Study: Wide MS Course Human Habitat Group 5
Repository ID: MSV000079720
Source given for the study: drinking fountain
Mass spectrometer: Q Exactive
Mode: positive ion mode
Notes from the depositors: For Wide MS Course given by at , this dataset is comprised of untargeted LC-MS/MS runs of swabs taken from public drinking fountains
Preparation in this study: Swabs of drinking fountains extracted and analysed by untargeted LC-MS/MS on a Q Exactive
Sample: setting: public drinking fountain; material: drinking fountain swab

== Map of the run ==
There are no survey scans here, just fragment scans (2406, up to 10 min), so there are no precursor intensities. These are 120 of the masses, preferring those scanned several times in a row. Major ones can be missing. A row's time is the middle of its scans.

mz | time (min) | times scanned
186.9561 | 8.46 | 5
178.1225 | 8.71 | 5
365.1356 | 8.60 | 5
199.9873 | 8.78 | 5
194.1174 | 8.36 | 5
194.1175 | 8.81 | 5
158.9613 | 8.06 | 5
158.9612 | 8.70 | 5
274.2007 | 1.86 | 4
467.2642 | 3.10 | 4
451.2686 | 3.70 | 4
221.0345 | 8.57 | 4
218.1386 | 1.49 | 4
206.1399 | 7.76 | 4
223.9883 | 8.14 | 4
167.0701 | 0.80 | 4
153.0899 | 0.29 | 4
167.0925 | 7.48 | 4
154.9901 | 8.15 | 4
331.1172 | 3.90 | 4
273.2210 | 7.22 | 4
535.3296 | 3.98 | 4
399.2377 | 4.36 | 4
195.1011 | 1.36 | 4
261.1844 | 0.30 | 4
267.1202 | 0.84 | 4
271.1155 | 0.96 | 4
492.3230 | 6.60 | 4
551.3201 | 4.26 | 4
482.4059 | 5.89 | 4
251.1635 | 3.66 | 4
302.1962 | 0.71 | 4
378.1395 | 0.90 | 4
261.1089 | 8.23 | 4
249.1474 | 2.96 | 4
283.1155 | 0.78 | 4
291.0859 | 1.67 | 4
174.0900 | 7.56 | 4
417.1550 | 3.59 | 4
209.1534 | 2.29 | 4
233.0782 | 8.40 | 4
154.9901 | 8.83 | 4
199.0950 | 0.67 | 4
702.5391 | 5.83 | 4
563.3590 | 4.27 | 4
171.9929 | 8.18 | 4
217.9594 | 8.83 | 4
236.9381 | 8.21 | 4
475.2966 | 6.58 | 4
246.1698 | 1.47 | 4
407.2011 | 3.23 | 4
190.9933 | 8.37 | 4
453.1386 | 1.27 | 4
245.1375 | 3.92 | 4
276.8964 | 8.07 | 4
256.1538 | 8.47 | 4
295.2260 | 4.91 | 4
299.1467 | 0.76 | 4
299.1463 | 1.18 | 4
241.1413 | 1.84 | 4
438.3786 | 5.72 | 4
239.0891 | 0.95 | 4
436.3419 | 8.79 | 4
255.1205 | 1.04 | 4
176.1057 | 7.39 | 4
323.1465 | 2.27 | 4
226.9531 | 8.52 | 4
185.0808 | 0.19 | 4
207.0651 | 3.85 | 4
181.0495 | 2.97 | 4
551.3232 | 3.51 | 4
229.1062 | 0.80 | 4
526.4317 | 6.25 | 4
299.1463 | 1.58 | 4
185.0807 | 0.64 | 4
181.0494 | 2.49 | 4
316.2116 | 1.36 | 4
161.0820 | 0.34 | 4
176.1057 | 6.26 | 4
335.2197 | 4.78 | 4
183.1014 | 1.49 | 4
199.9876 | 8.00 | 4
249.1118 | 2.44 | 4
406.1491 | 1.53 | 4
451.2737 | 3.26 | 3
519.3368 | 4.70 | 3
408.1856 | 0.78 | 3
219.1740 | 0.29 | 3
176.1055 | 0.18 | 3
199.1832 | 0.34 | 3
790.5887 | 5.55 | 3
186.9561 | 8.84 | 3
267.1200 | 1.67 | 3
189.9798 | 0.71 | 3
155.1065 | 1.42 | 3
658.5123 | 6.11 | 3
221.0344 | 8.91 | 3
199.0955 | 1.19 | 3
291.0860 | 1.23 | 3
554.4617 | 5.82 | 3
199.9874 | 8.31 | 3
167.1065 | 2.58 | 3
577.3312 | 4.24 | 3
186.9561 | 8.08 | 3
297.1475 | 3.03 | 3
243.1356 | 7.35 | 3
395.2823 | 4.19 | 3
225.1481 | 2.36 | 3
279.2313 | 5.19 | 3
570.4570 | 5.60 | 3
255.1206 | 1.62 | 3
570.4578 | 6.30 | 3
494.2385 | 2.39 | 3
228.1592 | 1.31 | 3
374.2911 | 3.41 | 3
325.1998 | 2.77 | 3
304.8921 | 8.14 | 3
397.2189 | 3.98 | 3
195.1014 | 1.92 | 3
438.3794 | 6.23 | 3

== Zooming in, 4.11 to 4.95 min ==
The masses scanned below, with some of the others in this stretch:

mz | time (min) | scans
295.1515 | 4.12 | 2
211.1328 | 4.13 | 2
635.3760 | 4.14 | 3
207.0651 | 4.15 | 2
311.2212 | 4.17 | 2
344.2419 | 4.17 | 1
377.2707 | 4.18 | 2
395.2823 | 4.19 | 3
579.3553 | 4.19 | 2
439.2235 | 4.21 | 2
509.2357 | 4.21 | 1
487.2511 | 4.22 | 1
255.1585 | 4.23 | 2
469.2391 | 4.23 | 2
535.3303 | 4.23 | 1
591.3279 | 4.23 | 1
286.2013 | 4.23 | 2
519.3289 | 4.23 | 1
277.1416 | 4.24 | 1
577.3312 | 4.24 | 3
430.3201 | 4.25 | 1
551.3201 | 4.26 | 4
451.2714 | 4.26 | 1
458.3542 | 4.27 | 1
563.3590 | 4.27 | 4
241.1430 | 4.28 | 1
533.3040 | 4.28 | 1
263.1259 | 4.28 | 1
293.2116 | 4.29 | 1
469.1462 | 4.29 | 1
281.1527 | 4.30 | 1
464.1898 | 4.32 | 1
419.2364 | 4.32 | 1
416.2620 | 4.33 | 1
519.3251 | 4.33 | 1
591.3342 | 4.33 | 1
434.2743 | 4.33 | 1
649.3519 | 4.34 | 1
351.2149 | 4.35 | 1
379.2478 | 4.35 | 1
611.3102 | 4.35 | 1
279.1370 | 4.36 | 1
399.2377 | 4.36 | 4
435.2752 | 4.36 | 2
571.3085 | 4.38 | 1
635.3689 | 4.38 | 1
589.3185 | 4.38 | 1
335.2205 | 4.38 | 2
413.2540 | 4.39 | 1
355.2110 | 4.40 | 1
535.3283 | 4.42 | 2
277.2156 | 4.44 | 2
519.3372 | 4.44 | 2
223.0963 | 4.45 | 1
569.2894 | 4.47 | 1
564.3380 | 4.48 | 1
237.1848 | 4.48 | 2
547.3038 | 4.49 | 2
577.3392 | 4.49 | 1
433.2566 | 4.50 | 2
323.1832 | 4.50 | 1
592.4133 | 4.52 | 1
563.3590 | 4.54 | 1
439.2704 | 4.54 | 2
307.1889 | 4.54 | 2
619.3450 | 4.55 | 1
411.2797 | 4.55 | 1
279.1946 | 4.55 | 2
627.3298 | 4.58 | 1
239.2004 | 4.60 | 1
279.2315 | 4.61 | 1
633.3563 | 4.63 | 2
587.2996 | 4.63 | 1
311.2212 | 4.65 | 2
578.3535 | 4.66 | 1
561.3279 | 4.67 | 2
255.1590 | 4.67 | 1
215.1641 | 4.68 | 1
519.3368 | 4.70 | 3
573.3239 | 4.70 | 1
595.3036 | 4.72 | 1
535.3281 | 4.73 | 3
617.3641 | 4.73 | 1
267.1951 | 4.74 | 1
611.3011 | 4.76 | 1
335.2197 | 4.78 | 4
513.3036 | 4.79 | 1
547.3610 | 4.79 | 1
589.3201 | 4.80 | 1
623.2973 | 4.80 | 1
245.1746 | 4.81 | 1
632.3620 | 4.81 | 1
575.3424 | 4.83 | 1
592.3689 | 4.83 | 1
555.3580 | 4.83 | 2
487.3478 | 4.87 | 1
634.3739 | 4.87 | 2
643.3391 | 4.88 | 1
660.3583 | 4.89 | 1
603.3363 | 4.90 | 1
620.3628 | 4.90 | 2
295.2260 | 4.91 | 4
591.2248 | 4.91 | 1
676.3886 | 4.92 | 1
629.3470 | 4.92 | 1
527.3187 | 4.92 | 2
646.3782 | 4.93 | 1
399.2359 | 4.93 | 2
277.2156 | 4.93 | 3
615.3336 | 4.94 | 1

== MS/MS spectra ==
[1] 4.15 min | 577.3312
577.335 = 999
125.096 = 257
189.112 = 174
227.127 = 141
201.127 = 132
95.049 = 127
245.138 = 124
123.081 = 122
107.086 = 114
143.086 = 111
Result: Tentative composition C30H50NaO9+. This spectrum alone may not be enough to confirm it.
Peak formulas, by exact mass: 95.049 C6H7O+; 107.086 C8H11+; 143.086 C11H11+; 189.112 C9H17O4+; 201.127 C14H17O+; 227.127 C12H19O4+; 245.138 C12H21O5+; 577.335 precursor

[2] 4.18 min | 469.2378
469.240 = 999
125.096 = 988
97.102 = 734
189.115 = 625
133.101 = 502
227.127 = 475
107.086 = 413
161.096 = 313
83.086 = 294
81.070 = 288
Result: Tentative composition C22H38NaO9+.
Peak formulas, by exact mass: 81.070 C6H9+; 83.086 C6H11+; 97.102 C7H13+; 107.086 C8H11+; 161.096 C11H13O+; 227.127 C12H19O4+; 469.240 precursor

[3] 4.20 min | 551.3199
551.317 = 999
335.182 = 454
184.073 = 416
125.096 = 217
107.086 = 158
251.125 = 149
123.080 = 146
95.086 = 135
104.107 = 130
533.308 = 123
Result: Precursor loses H2O to 533.308. By mass alone: 107.086 C8H11+, 104.107 C5H14NO+, 95.086 C7H11+. Possible markers: 104.107 (choline).

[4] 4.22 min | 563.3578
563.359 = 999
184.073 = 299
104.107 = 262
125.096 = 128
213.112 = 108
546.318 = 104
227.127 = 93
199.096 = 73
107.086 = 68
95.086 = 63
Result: By mass alone: 107.086 C8H11+, 104.107 C5H14NO+, 95.086 C7H11+. Possible markers: 104.107 (choline).

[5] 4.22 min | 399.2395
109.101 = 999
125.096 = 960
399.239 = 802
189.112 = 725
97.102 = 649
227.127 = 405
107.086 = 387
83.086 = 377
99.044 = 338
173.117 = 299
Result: Likely formula C21H34O7 ([M+H]+, ion C21H35O7+).
Peak formulas, by exact mass: 83.086 C6H11+; 97.102 C7H13+; 99.044 C5H7O2+; 107.086 C8H11+; 109.101 C8H13+; 173.117 C9H17O3+; 189.112 C9H17O4+; 227.127 C12H19O4+; 399.239 precursor

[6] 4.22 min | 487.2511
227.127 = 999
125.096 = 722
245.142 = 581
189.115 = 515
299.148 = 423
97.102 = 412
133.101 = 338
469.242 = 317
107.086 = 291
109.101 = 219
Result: Tentative composition C24H39O10+.
Peak formulas, by exact mass: 97.102 C7H13+; 107.086 C8H11+; 109.101 C8H13+; 227.127 C12H19O4+; 299.148 C15H23O6+; 469.242 C24H37O9+ (H2O lost)

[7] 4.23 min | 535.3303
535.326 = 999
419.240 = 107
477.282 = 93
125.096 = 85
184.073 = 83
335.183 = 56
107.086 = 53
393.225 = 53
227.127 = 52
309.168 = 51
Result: By mass alone: 107.086 C8H11+.

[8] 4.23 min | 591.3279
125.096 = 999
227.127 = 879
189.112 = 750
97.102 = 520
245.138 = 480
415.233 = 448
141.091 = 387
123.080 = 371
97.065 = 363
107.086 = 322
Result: Tentative formulas, best first: C31H47N2O9+ 0.41. By mass alone: 141.091 C8H13O2+, 107.086 C8H11+, 97.102 C7H13+, 97.065 C6H9O+.

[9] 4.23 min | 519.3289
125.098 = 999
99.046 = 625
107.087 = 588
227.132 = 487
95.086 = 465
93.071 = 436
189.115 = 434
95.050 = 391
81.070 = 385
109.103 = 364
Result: By mass alone: 95.086 C7H11+, 95.050 C6H7O+, 81.070 C6H9+.

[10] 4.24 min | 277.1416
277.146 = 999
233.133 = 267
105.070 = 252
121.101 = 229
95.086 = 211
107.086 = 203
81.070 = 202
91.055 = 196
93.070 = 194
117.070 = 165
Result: By mass alone: 117.070 C9H9+, 107.086 C8H11+, 105.070 C8H9+, 95.086 C7H11+, 93.070 C7H9+, 91.055 C7H7+, 81.070 C6H9+. Possible markers: 91.055 (benzyl or tropylium).

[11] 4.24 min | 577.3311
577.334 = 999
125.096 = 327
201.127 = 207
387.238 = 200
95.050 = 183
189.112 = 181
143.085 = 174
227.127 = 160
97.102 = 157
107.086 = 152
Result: Tentative composition C30H50NaO9+. This spectrum alone may not be enough to confirm it.
Peak formulas, by exact mass: 95.050 C6H7O+; 97.102 C7H13+; 107.086 C8H11+; 143.085 C11H11+; 189.112 C9H17O4+; 201.127 C14H17O+; 227.127 C12H19O4+; 387.238 C20H35O7+; 577.334 precursor

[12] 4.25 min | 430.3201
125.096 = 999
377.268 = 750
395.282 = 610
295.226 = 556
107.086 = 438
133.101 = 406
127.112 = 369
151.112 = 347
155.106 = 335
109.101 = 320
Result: Precursor loses H2O + NH3 to 395.282. By mass alone: 151.112 C10H15O+, 127.112 C8H15O+, 109.101 C8H13+, 107.086 C8H11+.

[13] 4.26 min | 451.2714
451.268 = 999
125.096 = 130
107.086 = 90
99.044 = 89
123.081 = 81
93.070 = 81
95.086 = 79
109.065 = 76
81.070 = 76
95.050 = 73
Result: Tentative composition C21H40NO9+. What was isolated is the M+1 isotope of that ion.

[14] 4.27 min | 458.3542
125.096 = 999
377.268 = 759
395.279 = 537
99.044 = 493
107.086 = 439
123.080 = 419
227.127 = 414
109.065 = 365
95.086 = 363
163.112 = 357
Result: By mass alone: 109.065 C7H9O+, 107.086 C8H11+, 99.044 C5H7O2+, 95.086 C7H11+.

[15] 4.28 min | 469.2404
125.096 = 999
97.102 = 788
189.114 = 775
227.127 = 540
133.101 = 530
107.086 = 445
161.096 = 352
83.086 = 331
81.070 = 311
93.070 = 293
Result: Tentative composition C22H38NaO9+.
Peak formulas, by exact mass: 81.070 C6H9+; 83.086 C6H11+; 93.070 C7H9+; 97.102 C7H13+; 107.086 C8H11+; 161.096 C11H13O+; 227.127 C12H19O4+

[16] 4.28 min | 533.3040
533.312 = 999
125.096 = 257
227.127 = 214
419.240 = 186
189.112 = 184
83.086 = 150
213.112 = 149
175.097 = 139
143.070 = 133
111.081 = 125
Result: By mass alone: 111.081 C7H11O+, 83.086 C6H11+.

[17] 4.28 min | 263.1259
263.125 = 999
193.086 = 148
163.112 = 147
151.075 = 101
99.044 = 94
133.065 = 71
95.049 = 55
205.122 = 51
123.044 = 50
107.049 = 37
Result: Tentative composition C13H20NaO4+.
Peak formulas, by exact mass: 95.049 C6H7O+; 99.044 C5H7O2+; 107.049 C7H7O+; 123.044 C7H7O2+; 133.065 C9H9O+; 151.075 C9H11O2+; 163.112 C11H15O+; 193.086 C11H13O3+; 205.122 C13H17O2+; 263.125 precursor

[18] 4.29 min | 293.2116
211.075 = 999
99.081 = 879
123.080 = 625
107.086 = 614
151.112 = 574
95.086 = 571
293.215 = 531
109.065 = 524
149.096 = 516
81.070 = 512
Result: By mass alone: 109.065 C7H9O+, 107.086 C8H11+, 99.081 C6H11O+, 95.086 C7H11+, 81.070 C6H9+.

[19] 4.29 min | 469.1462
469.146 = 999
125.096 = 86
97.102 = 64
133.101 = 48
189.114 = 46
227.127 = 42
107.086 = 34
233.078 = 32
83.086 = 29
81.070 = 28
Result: Tentative composition C23H26NaO9+.
Peak formulas, by exact mass: 81.070 C6H9+; 83.086 C6H11+; 97.102 C7H13+; 107.086 C8H11+; 227.127 C12H19O4+; 233.078 C11H14NaO4+; 469.146 precursor

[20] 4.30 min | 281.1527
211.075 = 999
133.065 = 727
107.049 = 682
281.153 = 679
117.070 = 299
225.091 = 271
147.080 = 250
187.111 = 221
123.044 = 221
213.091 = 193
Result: Likely formula C19H20O2 ([M+H]+, ion C19H21O2+).
Peak formulas, by exact mass: 107.049 C7H7O+; 117.070 C9H9+; 123.044 C7H7O2+; 133.065 C9H9O+; 147.080 C10H11O+; 187.111 C13H15O+ (C6H6O lost); 211.075 C14H11O2+ (C5H10 lost); 213.091 C14H13O2+ (C5H8 lost); 225.091 C15H13O2+ (C4H8 lost); 281.153 precursor
Possible structures for C19H20O2 [M+H]+ (probability): Oc1ccc2cc1Oc1ccc(cc1)CCCC=CCC2 (0.46); none of these (0.54)

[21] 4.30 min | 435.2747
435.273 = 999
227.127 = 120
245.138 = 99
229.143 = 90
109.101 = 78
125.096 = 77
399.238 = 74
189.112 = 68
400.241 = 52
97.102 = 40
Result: Tentative formulas, best first: C25H39O6+ 0.86. Under C25H39O6+: assigned ions: 245.138 C12H21O5+, 229.143 C12H21O4+, 227.127 C12H19O4+, 189.112 C9H17O4+, 109.101 C8H13+, 97.102 C7H13+.

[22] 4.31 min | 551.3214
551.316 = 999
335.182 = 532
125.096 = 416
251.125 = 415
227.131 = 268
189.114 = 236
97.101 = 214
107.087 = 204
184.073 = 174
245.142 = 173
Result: By mass alone: 97.101 C7H13+.

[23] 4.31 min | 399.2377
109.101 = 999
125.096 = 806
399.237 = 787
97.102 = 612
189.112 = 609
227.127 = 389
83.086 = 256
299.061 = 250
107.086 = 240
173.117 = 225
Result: Likely formula C21H34O7 ([M+H]+, ion C21H35O7+).
Peak formulas, by exact mass: 83.086 C6H11+; 97.102 C7H13+; 107.086 C8H11+; 109.101 C8H13+; 173.117 C9H17O3+; 189.112 C9H17O4+; 227.127 C12H19O4+; 399.237 precursor

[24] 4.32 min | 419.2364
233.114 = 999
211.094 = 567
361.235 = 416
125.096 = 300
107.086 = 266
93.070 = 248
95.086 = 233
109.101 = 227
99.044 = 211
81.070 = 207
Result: By mass alone: 109.101 C8H13+, 107.086 C8H11+, 99.044 C5H7O2+, 95.086 C7H11+, 93.070 C7H9+, 81.070 C6H9+.

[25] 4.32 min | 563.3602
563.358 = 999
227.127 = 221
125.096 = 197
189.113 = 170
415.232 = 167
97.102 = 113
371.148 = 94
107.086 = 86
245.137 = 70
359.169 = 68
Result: By mass alone: 107.086 C8H11+, 97.102 C7H13+.

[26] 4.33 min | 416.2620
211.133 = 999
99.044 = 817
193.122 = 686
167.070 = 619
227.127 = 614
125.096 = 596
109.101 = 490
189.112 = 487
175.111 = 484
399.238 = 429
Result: Likely formula C21H34O7 ([M+NH4]+, ion C21H38NO7+).
Peak formulas, by exact mass: 99.044 C5H7O2+; 109.101 C8H13+; 167.070 C9H11O3+; 175.111 C12H15O+; 189.112 C9H17O4+; 193.122 C12H17O2+; 211.133 C12H19O3+; 227.127 C12H19O4+; 399.238 C21H35O7+ (NH3 lost)

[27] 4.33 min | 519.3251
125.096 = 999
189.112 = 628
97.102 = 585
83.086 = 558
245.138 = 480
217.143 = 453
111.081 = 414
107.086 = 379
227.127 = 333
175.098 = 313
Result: By mass alone: 111.081 C7H11O+, 107.086 C8H11+, 97.102 C7H13+, 83.086 C6H11+.

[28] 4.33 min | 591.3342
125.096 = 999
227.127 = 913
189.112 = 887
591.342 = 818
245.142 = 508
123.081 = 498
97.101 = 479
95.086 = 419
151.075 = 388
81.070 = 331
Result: Tentative formulas, best first: C29H51O12+ 0.09. By mass alone: 97.101 C7H13+, 95.086 C7H11+, 81.070 C6H9+.

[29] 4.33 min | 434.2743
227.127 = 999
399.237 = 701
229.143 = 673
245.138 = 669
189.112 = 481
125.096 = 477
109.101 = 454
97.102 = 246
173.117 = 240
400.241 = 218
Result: Likely formula C21H36O8 ([M+NH4]+, ion C21H40NO8+).
Peak formulas, by exact mass: 97.102 C7H13+; 109.101 C8H13+; 173.117 C9H17O3+; 189.112 C9H17O4+; 227.127 C12H19O4+; 229.143 C12H21O4+; 245.138 C12H21O5+; 399.237 C21H35O7+ (H2O + NH3 lost)

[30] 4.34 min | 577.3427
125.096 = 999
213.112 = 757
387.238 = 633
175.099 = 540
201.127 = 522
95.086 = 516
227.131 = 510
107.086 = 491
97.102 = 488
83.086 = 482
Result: By mass alone: 107.086 C8H11+, 97.102 C7H13+, 95.086 C7H11+, 83.086 C6H11+.

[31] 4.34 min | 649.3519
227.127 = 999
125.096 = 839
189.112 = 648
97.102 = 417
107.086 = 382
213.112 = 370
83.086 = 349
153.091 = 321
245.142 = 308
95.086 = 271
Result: By mass alone: 107.086 C8H11+, 97.102 C7H13+, 95.086 C7H11+, 83.086 C6H11+.

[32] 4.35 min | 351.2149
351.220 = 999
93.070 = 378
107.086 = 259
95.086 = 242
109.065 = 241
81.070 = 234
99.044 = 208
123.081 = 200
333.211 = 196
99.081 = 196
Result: Tentative formulas, best first: C20H31O5+ 0.35. By mass alone: 109.065 C7H9O+, 107.086 C8H11+, 99.081 C6H11O+, 99.044 C5H7O2+, 95.086 C7H11+, 93.070 C7H9+, 81.070 C6H9+.

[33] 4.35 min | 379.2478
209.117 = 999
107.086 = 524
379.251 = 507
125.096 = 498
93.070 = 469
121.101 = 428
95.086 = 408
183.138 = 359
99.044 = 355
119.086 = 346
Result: Likely formula C22H34O5 ([M+H]+, ion C22H35O5+).
Peak formulas, by exact mass: 93.070 C7H9+; 95.086 C7H11+; 99.044 C5H7O2+; 107.086 C8H11+; 119.086 C9H11+; 183.138 C11H19O2+; 209.117 C12H17O3+; 379.251 precursor

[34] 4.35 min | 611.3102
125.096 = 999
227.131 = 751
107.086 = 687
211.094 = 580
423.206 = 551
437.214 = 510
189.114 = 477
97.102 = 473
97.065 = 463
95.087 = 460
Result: By mass alone: 107.086 C8H11+, 97.102 C7H13+, 97.065 C6H9O+.

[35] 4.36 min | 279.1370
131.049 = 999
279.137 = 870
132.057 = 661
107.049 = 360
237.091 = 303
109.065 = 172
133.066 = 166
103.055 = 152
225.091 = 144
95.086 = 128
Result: Tentative composition C19H19O2+.
Peak formulas, by exact mass: 95.086 C7H11+; 103.055 C8H7+; 107.049 C7H7O+; 109.065 C7H9O+; 131.049 C9H7O+; 132.057 C9H8O+•; 133.066 C9H9O+; 225.091 C15H13O2+ (C4H6 lost); 237.091 C16H13O2+ (C3H6 lost); 279.137 precursor

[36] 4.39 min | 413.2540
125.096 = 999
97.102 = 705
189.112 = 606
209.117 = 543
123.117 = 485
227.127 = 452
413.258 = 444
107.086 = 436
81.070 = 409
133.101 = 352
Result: Tentative composition C22H37O7+.
Peak formulas, by exact mass: 81.070 C6H9+; 97.102 C7H13+; 107.086 C8H11+; 123.117 C9H15+; 189.112 C9H17O4+; 209.117 C12H17O3+; 227.127 C12H19O4+

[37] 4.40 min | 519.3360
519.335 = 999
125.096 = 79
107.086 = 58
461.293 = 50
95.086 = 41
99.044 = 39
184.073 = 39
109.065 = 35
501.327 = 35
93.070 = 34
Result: Tentative formulas, best first: C27H51O7S+ 0.14. Precursor loses H2O to 501.327. By mass alone: 109.065 C7H9O+, 107.086 C8H11+, 99.044 C5H7O2+, 95.086 C7H11+, 93.070 C7H9+.

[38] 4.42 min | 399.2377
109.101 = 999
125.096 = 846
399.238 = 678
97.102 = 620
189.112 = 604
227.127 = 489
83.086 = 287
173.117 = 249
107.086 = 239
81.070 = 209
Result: Comes out with scan 29, and the two masses fit one molecule, C21H36O8, as [M+NH4]+ there and [M+H-H2O]+ here. That would make the ion C21H35O7+.
Peak formulas, by exact mass: 81.070 C6H9+; 83.086 C6H11+; 97.102 C7H13+; 107.086 C8H11+; 109.101 C8H13+; 173.117 C9H17O3+; 189.112 C9H17O4+; 227.127 C12H19O4+; 399.238 precursor

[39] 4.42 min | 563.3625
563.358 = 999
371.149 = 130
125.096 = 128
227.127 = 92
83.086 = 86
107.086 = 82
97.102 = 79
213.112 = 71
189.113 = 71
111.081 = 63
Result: By mass alone: 111.081 C7H11O+, 107.086 C8H11+, 97.102 C7H13+, 83.086 C6H11+.

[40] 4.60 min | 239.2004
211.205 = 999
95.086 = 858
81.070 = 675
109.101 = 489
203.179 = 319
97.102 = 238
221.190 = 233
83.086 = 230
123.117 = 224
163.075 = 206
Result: The ion is C15H27O2+.
Peak formulas, by exact mass: 81.070 C6H9+; 83.086 C6H11+; 95.086 C7H11+; 97.102 C7H13+; 109.101 C8H13+; 123.117 C9H15+; 203.179 C15H23+ (2 H2O lost); 211.205 C14H27O+ (CO lost); 221.190 C15H25O+ (H2O lost)

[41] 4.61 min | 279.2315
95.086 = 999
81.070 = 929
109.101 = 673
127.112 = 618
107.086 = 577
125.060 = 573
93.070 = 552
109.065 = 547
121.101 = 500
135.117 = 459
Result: C18H30O2, [M+H]+: FA 18:3 or an isomer (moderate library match). Class: fatty acid.
Peak formulas, by exact mass: 81.070 C6H9+; 93.070 C7H9+; 95.086 C7H11+; 107.086 C8H11+; 109.065 C7H9O+; 109.101 C8H13+; 135.117 C10H15+

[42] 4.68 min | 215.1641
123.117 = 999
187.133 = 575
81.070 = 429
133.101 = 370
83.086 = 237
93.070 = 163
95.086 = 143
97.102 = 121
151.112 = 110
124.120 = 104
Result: Tentatively ethyl 9-oxodecanoate, CCOC(=O)CCCCCCCC(C)=O or a related isomer (C12H22O3, [M+H]+). Class: Fatty Acyls.
Peak formulas, by exact mass: 81.070 C6H9+; 83.086 C6H11+; 93.070 C7H9+; 95.086 C7H11+; 97.102 C7H13+; 123.117 C9H15+ (C3H8O3 lost); 151.112 C10H15O+; 187.133 C10H19O3+ (C2H4 lost)
Possible structures for C12H22O3 [M+H]+ (probability): ethyl 9-oxodecanoate, CCOC(=O)CCCCCCCC(C)=O (0.43); none of these (0.57)

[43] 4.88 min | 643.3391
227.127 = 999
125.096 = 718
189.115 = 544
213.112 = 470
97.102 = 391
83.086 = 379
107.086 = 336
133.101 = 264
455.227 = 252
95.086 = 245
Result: By mass alone: 107.086 C8H11+, 97.102 C7H13+, 95.086 C7H11+, 83.086 C6H11+.

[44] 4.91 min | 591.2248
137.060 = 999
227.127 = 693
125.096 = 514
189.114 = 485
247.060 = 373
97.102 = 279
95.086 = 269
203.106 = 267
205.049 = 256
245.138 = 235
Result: Tentative formulas, best first: C21H39N2O17+ 0.27. By mass alone: 97.102 C7H13+, 95.086 C7H11+.

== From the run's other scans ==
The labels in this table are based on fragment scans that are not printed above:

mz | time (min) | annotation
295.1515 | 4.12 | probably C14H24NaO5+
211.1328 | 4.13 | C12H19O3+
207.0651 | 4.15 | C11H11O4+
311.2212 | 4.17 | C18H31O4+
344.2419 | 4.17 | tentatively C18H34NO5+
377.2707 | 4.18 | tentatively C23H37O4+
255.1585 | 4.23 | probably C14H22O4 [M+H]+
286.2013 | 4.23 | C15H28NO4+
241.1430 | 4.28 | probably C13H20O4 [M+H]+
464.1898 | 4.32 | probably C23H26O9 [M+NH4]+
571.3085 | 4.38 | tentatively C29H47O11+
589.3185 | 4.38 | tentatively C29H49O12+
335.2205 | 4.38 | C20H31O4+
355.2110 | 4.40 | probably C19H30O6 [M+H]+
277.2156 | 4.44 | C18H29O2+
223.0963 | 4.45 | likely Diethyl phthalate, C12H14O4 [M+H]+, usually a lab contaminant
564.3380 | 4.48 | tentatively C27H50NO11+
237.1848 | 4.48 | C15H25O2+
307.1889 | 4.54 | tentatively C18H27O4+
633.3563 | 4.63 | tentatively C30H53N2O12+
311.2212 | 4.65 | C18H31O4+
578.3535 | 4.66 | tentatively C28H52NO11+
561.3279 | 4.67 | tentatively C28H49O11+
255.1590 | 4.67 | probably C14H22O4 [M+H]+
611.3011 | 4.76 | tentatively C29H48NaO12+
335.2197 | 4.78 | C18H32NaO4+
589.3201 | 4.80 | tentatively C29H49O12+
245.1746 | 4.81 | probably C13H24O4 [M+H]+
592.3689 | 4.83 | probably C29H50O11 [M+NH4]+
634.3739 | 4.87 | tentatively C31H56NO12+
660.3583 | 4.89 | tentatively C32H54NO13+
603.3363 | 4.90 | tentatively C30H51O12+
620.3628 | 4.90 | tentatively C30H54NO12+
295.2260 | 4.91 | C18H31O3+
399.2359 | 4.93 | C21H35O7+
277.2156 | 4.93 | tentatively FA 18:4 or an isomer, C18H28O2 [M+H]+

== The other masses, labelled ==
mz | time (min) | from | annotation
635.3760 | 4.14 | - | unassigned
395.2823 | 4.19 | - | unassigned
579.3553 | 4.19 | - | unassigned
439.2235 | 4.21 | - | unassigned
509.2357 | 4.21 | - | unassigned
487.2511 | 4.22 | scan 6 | tentatively C24H39O10+
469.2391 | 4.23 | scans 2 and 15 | tentatively C22H38NaO9+
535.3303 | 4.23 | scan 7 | unassigned
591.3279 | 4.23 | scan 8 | unassigned
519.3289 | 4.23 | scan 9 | unassigned
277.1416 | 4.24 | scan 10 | unassigned
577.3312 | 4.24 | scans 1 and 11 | tentatively C30H50NaO9+
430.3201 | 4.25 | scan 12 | unassigned
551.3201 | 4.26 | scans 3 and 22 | unassigned
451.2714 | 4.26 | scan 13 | perhaps an isotope peak of C21H40NO9+
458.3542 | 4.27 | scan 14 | unassigned
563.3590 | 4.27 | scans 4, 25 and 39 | unassigned
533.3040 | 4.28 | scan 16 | unassigned
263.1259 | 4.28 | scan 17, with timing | probably [M+Na]+ of the molecule that gives 241.1430 (C13H20O4)
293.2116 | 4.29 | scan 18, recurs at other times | unassigned (perhaps background, or a peak's tail)
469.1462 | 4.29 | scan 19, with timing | probably [M+Na]+ of the molecule that gives 464.1898 (C23H26O9)
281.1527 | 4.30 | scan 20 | probably C19H20O2 [M+H]+
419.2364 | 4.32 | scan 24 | unassigned
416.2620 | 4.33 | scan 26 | probably C21H34O7 [M+NH4]+
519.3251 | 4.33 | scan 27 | unassigned
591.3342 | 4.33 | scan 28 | unassigned
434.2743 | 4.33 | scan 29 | probably C21H36O8 [M+NH4]+
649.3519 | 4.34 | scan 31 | unassigned
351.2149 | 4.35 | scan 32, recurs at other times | unassigned (perhaps background, or a peak's tail)
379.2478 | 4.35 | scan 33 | probably C22H34O5 [M+H]+
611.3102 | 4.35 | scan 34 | unassigned
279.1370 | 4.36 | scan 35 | tentatively C19H19O2+
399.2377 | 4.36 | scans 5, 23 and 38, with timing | probably [M+H-H2O]+ of the molecule that gives 434.2743 (C21H36O8)
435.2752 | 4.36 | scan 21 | unassigned
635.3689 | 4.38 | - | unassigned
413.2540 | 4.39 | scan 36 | tentatively C22H37O7+
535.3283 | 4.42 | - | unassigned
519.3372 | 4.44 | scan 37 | unassigned
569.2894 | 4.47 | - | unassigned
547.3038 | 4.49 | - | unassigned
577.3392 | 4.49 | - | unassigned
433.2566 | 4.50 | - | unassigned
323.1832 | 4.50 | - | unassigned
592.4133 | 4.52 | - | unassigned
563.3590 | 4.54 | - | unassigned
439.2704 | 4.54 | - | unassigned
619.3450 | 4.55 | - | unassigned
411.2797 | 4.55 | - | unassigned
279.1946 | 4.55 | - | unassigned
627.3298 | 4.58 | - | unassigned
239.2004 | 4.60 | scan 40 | C15H27O2+
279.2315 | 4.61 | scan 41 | tentatively FA 18:3 or an isomer, C18H30O2 [M+H]+
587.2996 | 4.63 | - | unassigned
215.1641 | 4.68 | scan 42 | tentatively ethyl 9-oxodecanoate or an isomer, C12H22O3 [M+H]+
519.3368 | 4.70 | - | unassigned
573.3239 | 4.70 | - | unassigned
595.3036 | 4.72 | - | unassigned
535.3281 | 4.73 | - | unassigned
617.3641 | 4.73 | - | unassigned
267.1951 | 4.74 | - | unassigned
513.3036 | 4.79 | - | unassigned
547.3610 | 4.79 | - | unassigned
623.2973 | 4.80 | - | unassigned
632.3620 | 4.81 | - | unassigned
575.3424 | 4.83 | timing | probably [M+H]+ of the molecule that gives 592.3689 (C29H50O11)
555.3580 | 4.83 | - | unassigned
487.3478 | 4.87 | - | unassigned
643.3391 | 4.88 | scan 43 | unassigned
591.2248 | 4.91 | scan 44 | unassigned
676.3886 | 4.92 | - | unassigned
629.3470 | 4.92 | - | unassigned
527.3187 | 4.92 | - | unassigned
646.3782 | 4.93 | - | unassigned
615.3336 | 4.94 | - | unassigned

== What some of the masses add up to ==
- At 4.28 min, 2 masses probably come from one molecule, C13H20O4: 241.1430 [M+H]+ and 263.1259 [M+Na]+.
- At 4.32 min, 2 masses probably come from one molecule, C23H26O9: 464.1898 [M+NH4]+ and 469.1462 [M+Na]+.
- At 4.33 min, 2 masses probably come from one molecule, C21H36O8: 434.2743 [M+NH4]+ and 399.2377 [M+H-H2O]+.
- At 4.83 min, 2 masses probably come from one molecule, C29H50O11: 592.3689 [M+NH4]+ and 575.3424 [M+H]+.